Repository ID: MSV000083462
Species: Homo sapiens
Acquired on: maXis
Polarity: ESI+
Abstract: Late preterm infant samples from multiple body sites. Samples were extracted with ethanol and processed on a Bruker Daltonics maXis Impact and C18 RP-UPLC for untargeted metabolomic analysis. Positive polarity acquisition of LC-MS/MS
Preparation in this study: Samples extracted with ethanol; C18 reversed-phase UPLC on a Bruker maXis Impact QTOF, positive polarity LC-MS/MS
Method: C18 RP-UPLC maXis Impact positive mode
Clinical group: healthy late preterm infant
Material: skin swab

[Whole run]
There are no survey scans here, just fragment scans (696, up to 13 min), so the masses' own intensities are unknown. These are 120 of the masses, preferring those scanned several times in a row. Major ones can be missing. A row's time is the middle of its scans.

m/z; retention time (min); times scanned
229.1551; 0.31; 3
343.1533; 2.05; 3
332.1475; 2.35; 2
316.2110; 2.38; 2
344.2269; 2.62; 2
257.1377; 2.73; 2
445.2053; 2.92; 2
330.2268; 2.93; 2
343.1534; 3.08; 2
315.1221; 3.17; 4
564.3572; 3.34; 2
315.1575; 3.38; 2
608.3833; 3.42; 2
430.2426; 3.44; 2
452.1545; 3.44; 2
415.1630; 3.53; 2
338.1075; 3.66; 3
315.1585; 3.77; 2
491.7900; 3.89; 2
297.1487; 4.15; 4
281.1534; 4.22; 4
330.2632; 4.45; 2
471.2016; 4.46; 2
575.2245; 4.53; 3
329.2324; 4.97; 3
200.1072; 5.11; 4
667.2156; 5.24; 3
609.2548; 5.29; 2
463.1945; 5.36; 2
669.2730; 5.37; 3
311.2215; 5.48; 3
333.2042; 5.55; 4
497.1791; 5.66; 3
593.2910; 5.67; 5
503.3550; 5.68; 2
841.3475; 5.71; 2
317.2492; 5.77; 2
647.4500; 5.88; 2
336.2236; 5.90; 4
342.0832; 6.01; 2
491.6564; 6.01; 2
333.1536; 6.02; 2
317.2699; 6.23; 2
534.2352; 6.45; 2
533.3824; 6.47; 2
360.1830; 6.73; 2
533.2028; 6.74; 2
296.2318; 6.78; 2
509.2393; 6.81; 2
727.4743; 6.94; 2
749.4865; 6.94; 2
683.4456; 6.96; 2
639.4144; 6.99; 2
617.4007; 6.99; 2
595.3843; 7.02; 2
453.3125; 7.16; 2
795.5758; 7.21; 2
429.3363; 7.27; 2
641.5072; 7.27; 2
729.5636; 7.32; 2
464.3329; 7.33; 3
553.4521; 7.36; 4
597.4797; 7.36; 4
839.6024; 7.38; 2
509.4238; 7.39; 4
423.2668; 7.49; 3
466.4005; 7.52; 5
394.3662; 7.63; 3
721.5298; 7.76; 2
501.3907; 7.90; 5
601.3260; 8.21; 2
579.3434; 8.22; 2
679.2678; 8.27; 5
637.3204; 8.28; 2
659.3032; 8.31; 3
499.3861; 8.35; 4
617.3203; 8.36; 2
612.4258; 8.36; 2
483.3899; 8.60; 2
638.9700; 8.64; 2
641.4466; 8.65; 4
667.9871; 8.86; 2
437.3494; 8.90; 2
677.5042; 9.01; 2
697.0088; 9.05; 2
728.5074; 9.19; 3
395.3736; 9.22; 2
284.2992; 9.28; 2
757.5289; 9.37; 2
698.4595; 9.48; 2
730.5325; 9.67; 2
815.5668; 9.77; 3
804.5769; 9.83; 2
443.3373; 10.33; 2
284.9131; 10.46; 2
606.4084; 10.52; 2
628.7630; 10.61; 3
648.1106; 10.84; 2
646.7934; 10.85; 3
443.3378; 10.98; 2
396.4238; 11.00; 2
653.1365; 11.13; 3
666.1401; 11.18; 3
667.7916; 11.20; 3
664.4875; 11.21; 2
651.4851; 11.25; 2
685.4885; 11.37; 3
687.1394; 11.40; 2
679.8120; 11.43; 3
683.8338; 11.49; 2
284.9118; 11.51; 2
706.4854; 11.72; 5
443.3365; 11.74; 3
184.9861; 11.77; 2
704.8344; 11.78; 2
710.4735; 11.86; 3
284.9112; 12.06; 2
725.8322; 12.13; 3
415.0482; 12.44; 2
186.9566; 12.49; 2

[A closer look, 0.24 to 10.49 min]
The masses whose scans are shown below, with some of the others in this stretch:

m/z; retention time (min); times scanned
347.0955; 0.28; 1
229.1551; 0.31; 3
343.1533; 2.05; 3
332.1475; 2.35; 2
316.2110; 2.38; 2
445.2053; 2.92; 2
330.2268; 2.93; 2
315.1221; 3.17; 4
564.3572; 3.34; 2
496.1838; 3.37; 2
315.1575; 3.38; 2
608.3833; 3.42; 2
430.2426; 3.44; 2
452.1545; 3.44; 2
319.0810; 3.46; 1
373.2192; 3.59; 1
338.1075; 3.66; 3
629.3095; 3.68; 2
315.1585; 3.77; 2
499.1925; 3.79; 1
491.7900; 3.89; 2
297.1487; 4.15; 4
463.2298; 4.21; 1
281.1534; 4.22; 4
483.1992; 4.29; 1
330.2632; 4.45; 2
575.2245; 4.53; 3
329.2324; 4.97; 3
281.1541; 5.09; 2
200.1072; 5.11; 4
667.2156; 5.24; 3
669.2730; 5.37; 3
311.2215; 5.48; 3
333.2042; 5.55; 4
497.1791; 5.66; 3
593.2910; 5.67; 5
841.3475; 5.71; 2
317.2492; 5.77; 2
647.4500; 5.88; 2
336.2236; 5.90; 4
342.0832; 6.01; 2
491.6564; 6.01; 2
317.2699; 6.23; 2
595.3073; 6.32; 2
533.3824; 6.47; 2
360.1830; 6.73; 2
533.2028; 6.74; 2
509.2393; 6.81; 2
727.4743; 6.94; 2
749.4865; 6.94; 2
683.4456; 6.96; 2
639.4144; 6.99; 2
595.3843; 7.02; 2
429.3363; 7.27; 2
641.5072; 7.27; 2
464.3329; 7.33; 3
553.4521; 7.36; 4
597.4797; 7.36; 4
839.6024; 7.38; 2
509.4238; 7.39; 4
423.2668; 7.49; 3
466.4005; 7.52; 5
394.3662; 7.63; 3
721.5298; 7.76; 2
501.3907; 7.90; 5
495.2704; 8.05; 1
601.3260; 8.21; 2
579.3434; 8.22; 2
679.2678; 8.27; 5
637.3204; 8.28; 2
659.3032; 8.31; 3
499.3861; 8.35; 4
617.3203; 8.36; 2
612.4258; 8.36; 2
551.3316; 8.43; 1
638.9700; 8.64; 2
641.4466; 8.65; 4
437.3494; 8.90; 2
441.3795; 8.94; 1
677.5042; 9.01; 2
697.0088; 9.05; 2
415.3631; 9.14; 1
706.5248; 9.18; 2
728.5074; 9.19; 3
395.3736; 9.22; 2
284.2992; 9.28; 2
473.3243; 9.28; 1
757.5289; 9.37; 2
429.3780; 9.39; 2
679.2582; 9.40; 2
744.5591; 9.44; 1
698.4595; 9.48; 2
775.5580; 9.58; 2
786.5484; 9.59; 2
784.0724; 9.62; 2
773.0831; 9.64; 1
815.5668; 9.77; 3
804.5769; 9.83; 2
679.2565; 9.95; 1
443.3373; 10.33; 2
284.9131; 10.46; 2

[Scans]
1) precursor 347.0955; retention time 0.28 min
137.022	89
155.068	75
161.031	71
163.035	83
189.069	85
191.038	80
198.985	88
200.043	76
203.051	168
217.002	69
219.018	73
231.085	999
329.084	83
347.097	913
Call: Tentative formulas, best first: C13H16N4NaO6+, score 0.09. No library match.

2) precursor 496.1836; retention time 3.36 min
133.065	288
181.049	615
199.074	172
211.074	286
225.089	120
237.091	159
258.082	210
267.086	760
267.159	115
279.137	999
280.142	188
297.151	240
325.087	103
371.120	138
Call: Tentative formulas, best first: C23H30NO11+, score 0.35. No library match.

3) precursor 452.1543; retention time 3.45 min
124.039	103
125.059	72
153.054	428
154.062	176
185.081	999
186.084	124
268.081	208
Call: Likely formula C21H25NO10 ([M+H]+, ion C21H26NO10+).
Structure candidates for C21H25NO10 [M+H]+, most likely first:
22% COc1cc(OC2OC(COC(=O)c3cccnc3)C(O)C(O)C2O)cc(OC)c1OC (in silico)
78% not listed
Annotated peaks:
m/z 124.039 C6H6NO2+
m/z 125.059 C7H9O2+
m/z 153.054 C8H9O3+
m/z 185.081 C9H13O4+
m/z 268.081 C12H14NO6+

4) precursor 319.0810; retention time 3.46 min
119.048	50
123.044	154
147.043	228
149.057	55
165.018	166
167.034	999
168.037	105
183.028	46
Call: Likely formula C16H14O7 ([M+H]+, ion C16H15O7+).
Structure candidates for C16H14O7 [M+H]+, most likely first:
20% O=Cc1c(O)cc(O)c2c1OC(c1ccc(O)c(O)c1)C(O)C2
18% O=Cc1c(O)cc2c(c1O)CC(O)C(c1ccc(O)c(O)c1)O2
6% Oc1ccc(C2Oc3cc4c(c(O)c3CC2O)OCO4)cc1O (in silico)
56% not listed
Annotated peaks:
m/z 119.048 C8H7O+
m/z 123.044 C7H7O2+
m/z 147.043 C9H7O2+
m/z 165.018 C8H5O4+
m/z 167.034 C8H7O4+
m/z 183.028 C8H7O5+

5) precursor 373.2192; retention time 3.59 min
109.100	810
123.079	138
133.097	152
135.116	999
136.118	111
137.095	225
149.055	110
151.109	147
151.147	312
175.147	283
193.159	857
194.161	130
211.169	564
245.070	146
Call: [M+H]+ of C19H32O7; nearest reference CC1(C)CC(=O)CC(C)=C1CCC(C)OC1OC(CO)C(O)C(O)C1O, or a close isomer.
Annotated peaks:
m/z 109.100 C8H13+
m/z 123.079 C8H11O+
m/z 135.116 C10H15+
m/z 137.095 C9H13O+
m/z 151.147 C11H19+
m/z 175.147 C13H19+
m/z 193.159 C13H21O+
m/z 211.169 C13H23O2+

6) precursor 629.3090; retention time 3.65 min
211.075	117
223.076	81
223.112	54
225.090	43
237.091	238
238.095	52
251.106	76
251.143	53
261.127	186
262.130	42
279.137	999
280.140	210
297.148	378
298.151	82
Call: Ion formula C38H45O8+; adduct and structure open.
Annotated peaks:
m/z 211.075 C14H11O2+
m/z 223.076 C15H11O2+
m/z 223.112 C16H15O+
m/z 225.090 C15H13O2+
m/z 237.091 C16H13O2+
m/z 251.106 C17H15O2+
m/z 251.143 C18H19O+
m/z 261.127 C19H17O+
m/z 279.137 C19H19O2+
m/z 297.148 C19H21O3+

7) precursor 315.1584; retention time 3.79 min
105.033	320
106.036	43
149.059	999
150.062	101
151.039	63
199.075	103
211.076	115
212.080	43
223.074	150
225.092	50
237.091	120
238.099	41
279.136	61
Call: Likely formula C19H22O4 ([M+H]+, ion C19H23O4+).
Annotated peaks:
m/z 105.033 C7H5O+
m/z 149.059 C9H9O2+
m/z 151.039 C8H7O3+
m/z 199.075 C13H11O2+
m/z 211.076 C14H11O2+
m/z 225.092 C15H13O2+ (loss of C4H10O2)
m/z 237.091 C16H13O2+
m/z 279.136 C19H19O2+ (loss of 2 H2O)

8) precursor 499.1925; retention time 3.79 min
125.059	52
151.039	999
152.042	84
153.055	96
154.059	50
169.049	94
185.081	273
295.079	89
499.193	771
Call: Likely formula C25H32O9 ([M+Na]+, ion C25H32NaO9+). Another ion of the same compound would help confirm this.
Annotated peaks:
m/z 151.039 C8H7O3+
m/z 153.055 C8H9O3+
m/z 169.049 C8H9O4+
m/z 185.081 C9H13O4+
m/z 499.193 precursor

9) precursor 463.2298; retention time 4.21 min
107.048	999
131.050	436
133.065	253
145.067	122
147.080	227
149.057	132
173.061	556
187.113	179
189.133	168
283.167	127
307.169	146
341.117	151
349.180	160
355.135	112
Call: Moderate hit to 2-[1,7-bis(4-hydroxyphenyl)heptan-3-yloxy]-6-(hydroxymethyl)oxane-3,4,5-triol, OCC1OC(OC(CCCCc2ccc(O)cc2)CCc2ccc(O)cc2)C(O)C(O)C1O; C25H34O8 as [M+H]+. The formula is firmer than the structure.
Annotated peaks:
m/z 107.048 C7H7O+
m/z 131.050 C9H7O+
m/z 133.065 C9H9O+
m/z 147.080 C10H11O+
m/z 173.061 C11H9O2+
m/z 187.113 C13H15O+
m/z 283.167 C19H23O2+
m/z 349.180 C23H25O3+

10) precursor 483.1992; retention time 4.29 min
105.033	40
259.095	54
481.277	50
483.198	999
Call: Likely formula C25H32O8 ([M+Na]+, ion C25H32NaO8+). Another ion of the same compound would help confirm this.
Annotated peaks:
m/z 105.033 C7H5O+
m/z 483.198 precursor

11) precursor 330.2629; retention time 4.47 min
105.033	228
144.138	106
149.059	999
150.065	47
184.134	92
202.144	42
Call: Best ion formula, uncertain: C18H36NO4+.
Annotated peaks:
m/z 105.033 C7H5O+
m/z 144.138 C8H18NO+
m/z 149.059 C9H9O2+
m/z 184.134 C10H18NO2+
m/z 202.144 C10H20NO3+

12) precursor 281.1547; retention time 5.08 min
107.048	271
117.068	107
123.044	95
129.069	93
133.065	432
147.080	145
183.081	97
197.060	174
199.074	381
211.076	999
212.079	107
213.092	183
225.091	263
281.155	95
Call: Likely formula C19H20O2 ([M+H]+, ion C19H21O2+).
Structure candidates, most likely first:
45% Oc1ccc2cc1Oc1ccc(cc1)CCCC=CCC2 as [M+H]+
3% Acerogenin B, Oc1ccc2cc1Oc1ccc(cc1)CCCCC(O)CC2 as [M+H-H2O]+
52% not listed
Annotated peaks:
m/z 107.048 C7H7O+
m/z 117.068 C9H9+
m/z 123.044 C7H7O2+
m/z 129.069 C10H9+
m/z 133.065 C9H9O+
m/z 147.080 C10H11O+
m/z 183.081 C13H11O+ (loss of C6H10O)
m/z 197.060 C13H9O2+ (loss of C6H12)
m/z 199.074 C13H11O2+ (loss of C6H10)
m/z 211.076 C14H11O2+ (loss of C5H10)
m/z 213.092 C14H13O2+ (loss of C5H8)
m/z 225.091 C15H13O2+ (loss of C4H8)
m/z 281.155 precursor

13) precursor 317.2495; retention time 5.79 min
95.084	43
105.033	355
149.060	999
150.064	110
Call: Ion formula C21H33O2+; adduct and structure open.
Annotated peaks:
m/z 95.084 C7H11+
m/z 105.033 C7H5O+
m/z 149.060 C9H9O2+

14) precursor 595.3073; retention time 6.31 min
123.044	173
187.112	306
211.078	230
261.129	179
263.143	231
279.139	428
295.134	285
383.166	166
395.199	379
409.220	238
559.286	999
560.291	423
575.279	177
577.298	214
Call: Best ion formula, uncertain: C38H43O6+.
Annotated peaks:
m/z 123.044 C7H7O2+
m/z 187.112 C13H15O+
m/z 261.129 C19H17O+
m/z 263.143 C19H19O+
m/z 279.139 C19H19O2+
m/z 295.134 C19H19O3+
m/z 383.166 C26H23O3+
m/z 395.199 C28H27O2+
m/z 559.286 C38H39O4+ (loss of 2 H2O)
m/z 577.298 C38H41O5+ (loss of H2O)

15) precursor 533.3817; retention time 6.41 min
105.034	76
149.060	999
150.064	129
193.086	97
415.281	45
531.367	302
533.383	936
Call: Tentative formulas, best first: C27H53N2O8+, score 0.33. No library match.

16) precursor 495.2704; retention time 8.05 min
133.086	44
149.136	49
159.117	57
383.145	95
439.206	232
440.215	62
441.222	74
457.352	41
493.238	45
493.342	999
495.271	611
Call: Best ion formula, uncertain: C30H40O4P+. A better scan would help confirm this.

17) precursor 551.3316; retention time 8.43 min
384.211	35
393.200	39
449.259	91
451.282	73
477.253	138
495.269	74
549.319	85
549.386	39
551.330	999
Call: Likely formula C33H43FN2O4 ([M+H]+, ion C33H44FN2O4+). A better scan would help confirm this.
Structure candidates for C33H43FN2O4 [M+H]+, most likely first:
27% Cc1nc2c(cc(C3CCC(C)(C)CC3)n2C)c(-c2cc(F)c3c(c2C)CCCO3)c1C(OC(C)(C)C)C(=O)O
73% not listed
Annotated peaks:
m/z 393.200 C24H26FN2O2+
m/z 451.282 C29H39O4+
m/z 477.253 C29H34FN2O3+ (loss of C4H10O)
m/z 495.269 C29H36FN2O4+ (loss of C4H8)
m/z 551.330 precursor

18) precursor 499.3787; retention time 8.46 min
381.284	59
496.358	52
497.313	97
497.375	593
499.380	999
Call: Best ion formula, uncertain: C30H52NaO4+. A better scan would help confirm this.

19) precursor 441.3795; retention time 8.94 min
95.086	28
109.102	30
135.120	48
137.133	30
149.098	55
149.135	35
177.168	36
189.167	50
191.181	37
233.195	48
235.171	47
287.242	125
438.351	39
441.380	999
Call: Fragments with one fitting formula: 137.133 C10H17+, 109.102 C8H13+, 95.086 C7H11+. Formula: undetermined. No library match.

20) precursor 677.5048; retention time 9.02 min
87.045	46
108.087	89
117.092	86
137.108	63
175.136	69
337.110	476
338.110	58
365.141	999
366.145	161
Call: Best ion formula, uncertain: C37H70N2NaO7+. A better scan would help confirm this.

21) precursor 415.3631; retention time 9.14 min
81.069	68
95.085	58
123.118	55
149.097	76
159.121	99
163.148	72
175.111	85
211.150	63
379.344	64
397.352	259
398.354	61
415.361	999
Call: Neutral losses: H2O to 397.352. Fragments with one fitting formula: 163.148 C12H19+, 123.118 C9H15+. Formula: undetermined. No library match.

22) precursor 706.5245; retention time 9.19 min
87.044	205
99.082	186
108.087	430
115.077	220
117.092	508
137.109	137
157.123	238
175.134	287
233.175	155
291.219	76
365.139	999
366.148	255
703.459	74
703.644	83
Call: Best ion formula, uncertain: C41H73NO6P+. Another ion of the same compound would help confirm this.

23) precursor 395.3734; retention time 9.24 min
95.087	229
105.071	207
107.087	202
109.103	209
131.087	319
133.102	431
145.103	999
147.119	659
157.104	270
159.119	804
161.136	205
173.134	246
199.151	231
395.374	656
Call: Fragments with one fitting formula: 107.087 C8H11+. Formula: undetermined. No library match.

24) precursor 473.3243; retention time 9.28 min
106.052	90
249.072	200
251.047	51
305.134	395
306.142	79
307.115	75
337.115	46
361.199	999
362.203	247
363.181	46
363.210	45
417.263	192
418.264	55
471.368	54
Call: Neutral losses: C4H8 to 417.263. Formula: undetermined. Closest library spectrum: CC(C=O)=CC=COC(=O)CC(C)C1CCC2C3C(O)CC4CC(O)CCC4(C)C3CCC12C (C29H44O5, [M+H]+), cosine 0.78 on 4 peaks; too weak to name it.

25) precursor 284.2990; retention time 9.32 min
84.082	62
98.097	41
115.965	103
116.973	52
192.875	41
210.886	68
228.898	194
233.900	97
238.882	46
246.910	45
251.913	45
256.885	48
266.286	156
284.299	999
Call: Likely inorganic or metal-containing ion. A better scan would help confirm this.

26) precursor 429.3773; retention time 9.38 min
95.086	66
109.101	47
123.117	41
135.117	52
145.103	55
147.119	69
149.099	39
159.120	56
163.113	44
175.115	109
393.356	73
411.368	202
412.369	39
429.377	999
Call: Neutral losses: 2 H2O to 393.356. Fragments with one fitting formula: 135.117 C10H15+, 123.117 C9H15+, 109.101 C8H13+, 95.086 C7H11+. Tentative formulas, best first: C26H53O2S+, score 0.13. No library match.

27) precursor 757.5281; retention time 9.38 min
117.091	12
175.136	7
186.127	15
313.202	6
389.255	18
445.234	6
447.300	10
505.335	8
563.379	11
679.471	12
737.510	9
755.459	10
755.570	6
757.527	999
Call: Best ion formula, uncertain: C42H75N2NaO6P+. Another ion of the same compound would help confirm this.
Annotated peaks:
m/z 117.091 C6H13O2+
m/z 186.127 C13H16N+
m/z 679.471 C36H69N2NaO6P+ (loss of C6H6)
m/z 757.527 precursor

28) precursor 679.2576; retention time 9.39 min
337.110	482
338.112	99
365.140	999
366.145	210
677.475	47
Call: Tentative formulas, best first: C33H43O15+, score 0.26; C31H44NaO15+, score 0.13. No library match.

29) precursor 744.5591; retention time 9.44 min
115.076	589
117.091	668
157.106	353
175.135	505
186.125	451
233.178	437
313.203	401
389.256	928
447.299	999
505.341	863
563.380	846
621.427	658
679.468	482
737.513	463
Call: Best ion formula, uncertain: C41H79NO8P+. A better scan would help confirm this.

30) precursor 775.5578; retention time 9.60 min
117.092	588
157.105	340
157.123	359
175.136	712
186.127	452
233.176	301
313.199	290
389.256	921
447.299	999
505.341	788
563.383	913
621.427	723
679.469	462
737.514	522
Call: Fragments with one fitting formula: 117.092 C6H13O2+. Formula: undetermined. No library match.

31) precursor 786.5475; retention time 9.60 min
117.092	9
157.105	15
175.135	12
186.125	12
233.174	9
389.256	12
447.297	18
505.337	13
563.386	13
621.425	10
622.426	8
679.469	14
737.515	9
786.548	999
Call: Likely the lipid PC O-36:6 (C44H78NO7P, [M+Na]+). Another ion of the same compound would help confirm this.
Annotated peaks:
m/z 117.092 C6H13O2+
m/z 233.174 C12H25O4+

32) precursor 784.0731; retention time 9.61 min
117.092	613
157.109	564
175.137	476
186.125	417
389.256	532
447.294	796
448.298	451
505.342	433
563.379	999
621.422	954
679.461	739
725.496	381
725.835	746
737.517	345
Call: Fragments with one fitting formula: 117.092 C6H13O2+. Formula: undetermined. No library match.

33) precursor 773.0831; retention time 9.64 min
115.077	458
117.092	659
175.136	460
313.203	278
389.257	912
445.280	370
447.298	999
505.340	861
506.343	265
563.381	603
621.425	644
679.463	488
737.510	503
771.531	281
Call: Fragments with one fitting formula: 117.092 C6H13O2+, 115.077 C6H11O2+. Formula: undetermined. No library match.

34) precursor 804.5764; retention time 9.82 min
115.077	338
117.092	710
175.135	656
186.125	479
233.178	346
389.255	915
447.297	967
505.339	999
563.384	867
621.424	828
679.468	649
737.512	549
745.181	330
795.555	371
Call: Fragments with one fitting formula: 115.077 C6H11O2+. Formula: undetermined. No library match.

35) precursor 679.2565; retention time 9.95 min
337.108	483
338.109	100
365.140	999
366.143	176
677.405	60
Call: Tentative formulas, best first: C33H43O15+, score 0.21; C31H44NaO15+, score 0.11. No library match.

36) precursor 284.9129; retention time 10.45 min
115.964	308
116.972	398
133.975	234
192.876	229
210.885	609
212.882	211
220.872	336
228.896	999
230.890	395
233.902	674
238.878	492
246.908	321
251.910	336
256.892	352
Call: Likely inorganic or metal-containing ion.

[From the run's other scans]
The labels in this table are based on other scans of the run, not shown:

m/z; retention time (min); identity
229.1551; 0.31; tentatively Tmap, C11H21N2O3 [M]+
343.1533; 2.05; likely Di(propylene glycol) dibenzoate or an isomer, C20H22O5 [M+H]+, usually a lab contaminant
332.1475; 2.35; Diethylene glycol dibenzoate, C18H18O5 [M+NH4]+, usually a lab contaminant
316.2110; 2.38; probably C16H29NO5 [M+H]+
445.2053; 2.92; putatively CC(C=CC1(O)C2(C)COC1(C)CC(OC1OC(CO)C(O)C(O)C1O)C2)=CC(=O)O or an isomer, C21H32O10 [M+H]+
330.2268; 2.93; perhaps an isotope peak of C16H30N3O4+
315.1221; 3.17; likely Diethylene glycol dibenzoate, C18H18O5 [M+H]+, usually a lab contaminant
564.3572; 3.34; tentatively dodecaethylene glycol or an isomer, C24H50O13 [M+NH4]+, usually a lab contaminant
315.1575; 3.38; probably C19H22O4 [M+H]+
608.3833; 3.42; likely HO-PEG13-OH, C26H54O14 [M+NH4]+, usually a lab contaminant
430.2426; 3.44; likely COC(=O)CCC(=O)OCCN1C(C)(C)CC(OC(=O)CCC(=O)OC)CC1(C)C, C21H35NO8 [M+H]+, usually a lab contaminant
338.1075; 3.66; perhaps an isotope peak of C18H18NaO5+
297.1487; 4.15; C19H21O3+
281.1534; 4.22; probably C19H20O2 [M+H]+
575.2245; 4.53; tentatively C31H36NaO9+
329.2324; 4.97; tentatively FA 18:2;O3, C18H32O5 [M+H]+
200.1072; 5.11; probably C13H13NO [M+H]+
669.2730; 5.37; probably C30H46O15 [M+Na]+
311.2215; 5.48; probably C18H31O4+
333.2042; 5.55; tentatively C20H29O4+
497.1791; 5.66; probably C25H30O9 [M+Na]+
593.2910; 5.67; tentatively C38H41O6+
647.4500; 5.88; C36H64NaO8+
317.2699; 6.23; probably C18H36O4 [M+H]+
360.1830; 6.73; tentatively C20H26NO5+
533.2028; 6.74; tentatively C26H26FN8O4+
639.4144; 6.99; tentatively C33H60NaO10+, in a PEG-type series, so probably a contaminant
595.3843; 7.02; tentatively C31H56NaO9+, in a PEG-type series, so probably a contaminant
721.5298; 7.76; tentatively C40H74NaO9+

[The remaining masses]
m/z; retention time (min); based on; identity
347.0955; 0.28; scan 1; unassigned
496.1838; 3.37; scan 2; unassigned
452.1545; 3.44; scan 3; probably C21H25NO10 [M+H]+
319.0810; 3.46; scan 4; probably C16H14O7 [M+H]+
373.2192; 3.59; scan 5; tentatively CC1=C(CCC(C)OC2OC(CO)C(O)C(O)C2O)C(C)(C)CC(=O)C1 or an isomer, C19H32O7 [M+H]+
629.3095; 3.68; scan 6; C38H45O8+
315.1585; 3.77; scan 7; probably C19H22O4 [M+H]+
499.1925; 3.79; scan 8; probably C25H32O9 [M+Na]+
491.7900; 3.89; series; probably a PEG-type polymer or detergent, in a series with steps of C2H4O
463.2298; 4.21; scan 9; tentatively 2-[1,7-bis(4-hydroxyphenyl)heptan-3-yloxy]-6-(hydroxymethyl)oxane-3,4,5-triol or an isomer, C25H34O8 [M+H]+
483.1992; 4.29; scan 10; probably C25H32O8 [M+Na]+
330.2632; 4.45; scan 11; tentatively C18H36NO4+
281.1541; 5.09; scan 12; probably C19H20O2 [M+H]+
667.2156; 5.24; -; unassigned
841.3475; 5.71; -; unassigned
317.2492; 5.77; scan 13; C21H33O2+
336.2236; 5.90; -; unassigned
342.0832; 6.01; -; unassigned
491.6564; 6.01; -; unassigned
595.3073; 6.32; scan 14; tentatively C38H43O6+
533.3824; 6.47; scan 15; unassigned
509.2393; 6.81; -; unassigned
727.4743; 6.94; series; probably a PEG-type polymer or detergent, in a series with steps of C2H4O
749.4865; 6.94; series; probably a PEG-type polymer or detergent, in a series with steps of C2H4O
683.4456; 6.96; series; probably a PEG-type polymer or detergent, in a series with steps of C2H4O
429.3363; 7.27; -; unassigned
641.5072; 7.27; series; probably a PEG-type polymer or detergent, in a series with steps of C2H4O
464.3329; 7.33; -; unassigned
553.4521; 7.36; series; probably a PEG-type polymer or detergent, in a series with steps of C2H4O
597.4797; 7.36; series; probably a PEG-type polymer or detergent, in a series with steps of C2H4O
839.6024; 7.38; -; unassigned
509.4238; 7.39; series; probably a PEG-type polymer or detergent, in a series with steps of C2H4O
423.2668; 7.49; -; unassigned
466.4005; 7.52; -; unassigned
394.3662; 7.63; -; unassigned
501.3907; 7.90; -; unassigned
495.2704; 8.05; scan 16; tentatively C30H40O4P+
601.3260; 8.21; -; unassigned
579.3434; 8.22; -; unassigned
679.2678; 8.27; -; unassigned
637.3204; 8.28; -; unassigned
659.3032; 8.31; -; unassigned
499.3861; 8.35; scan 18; tentatively C30H52NaO4+
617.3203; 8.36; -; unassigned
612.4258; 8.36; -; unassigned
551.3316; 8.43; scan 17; probably C33H43FN2O4 [M+H]+
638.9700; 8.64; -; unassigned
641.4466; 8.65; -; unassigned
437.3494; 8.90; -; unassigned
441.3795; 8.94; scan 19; unassigned
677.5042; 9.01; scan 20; tentatively C37H70N2NaO7+
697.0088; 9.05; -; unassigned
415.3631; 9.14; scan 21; unassigned
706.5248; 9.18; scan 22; tentatively C41H73NO6P+
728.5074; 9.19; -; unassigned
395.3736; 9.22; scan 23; unassigned
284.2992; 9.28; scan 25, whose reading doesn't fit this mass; unassigned
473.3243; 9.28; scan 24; unassigned
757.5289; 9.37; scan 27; tentatively C42H75N2NaO6P+
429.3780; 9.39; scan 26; unassigned
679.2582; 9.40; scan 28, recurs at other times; unassigned (perhaps background, or a peak's tail)
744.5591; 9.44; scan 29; tentatively C41H79NO8P+
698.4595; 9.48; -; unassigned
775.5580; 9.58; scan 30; unassigned
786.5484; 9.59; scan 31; likely PC O-36:6, C44H78NO7P [M+Na]+
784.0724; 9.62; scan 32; unassigned
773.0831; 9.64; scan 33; unassigned
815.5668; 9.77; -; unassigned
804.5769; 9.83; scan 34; unassigned
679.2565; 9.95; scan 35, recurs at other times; unassigned (perhaps background, or a peak's tail)
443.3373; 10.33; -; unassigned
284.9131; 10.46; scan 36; probably an inorganic or metal-containing ion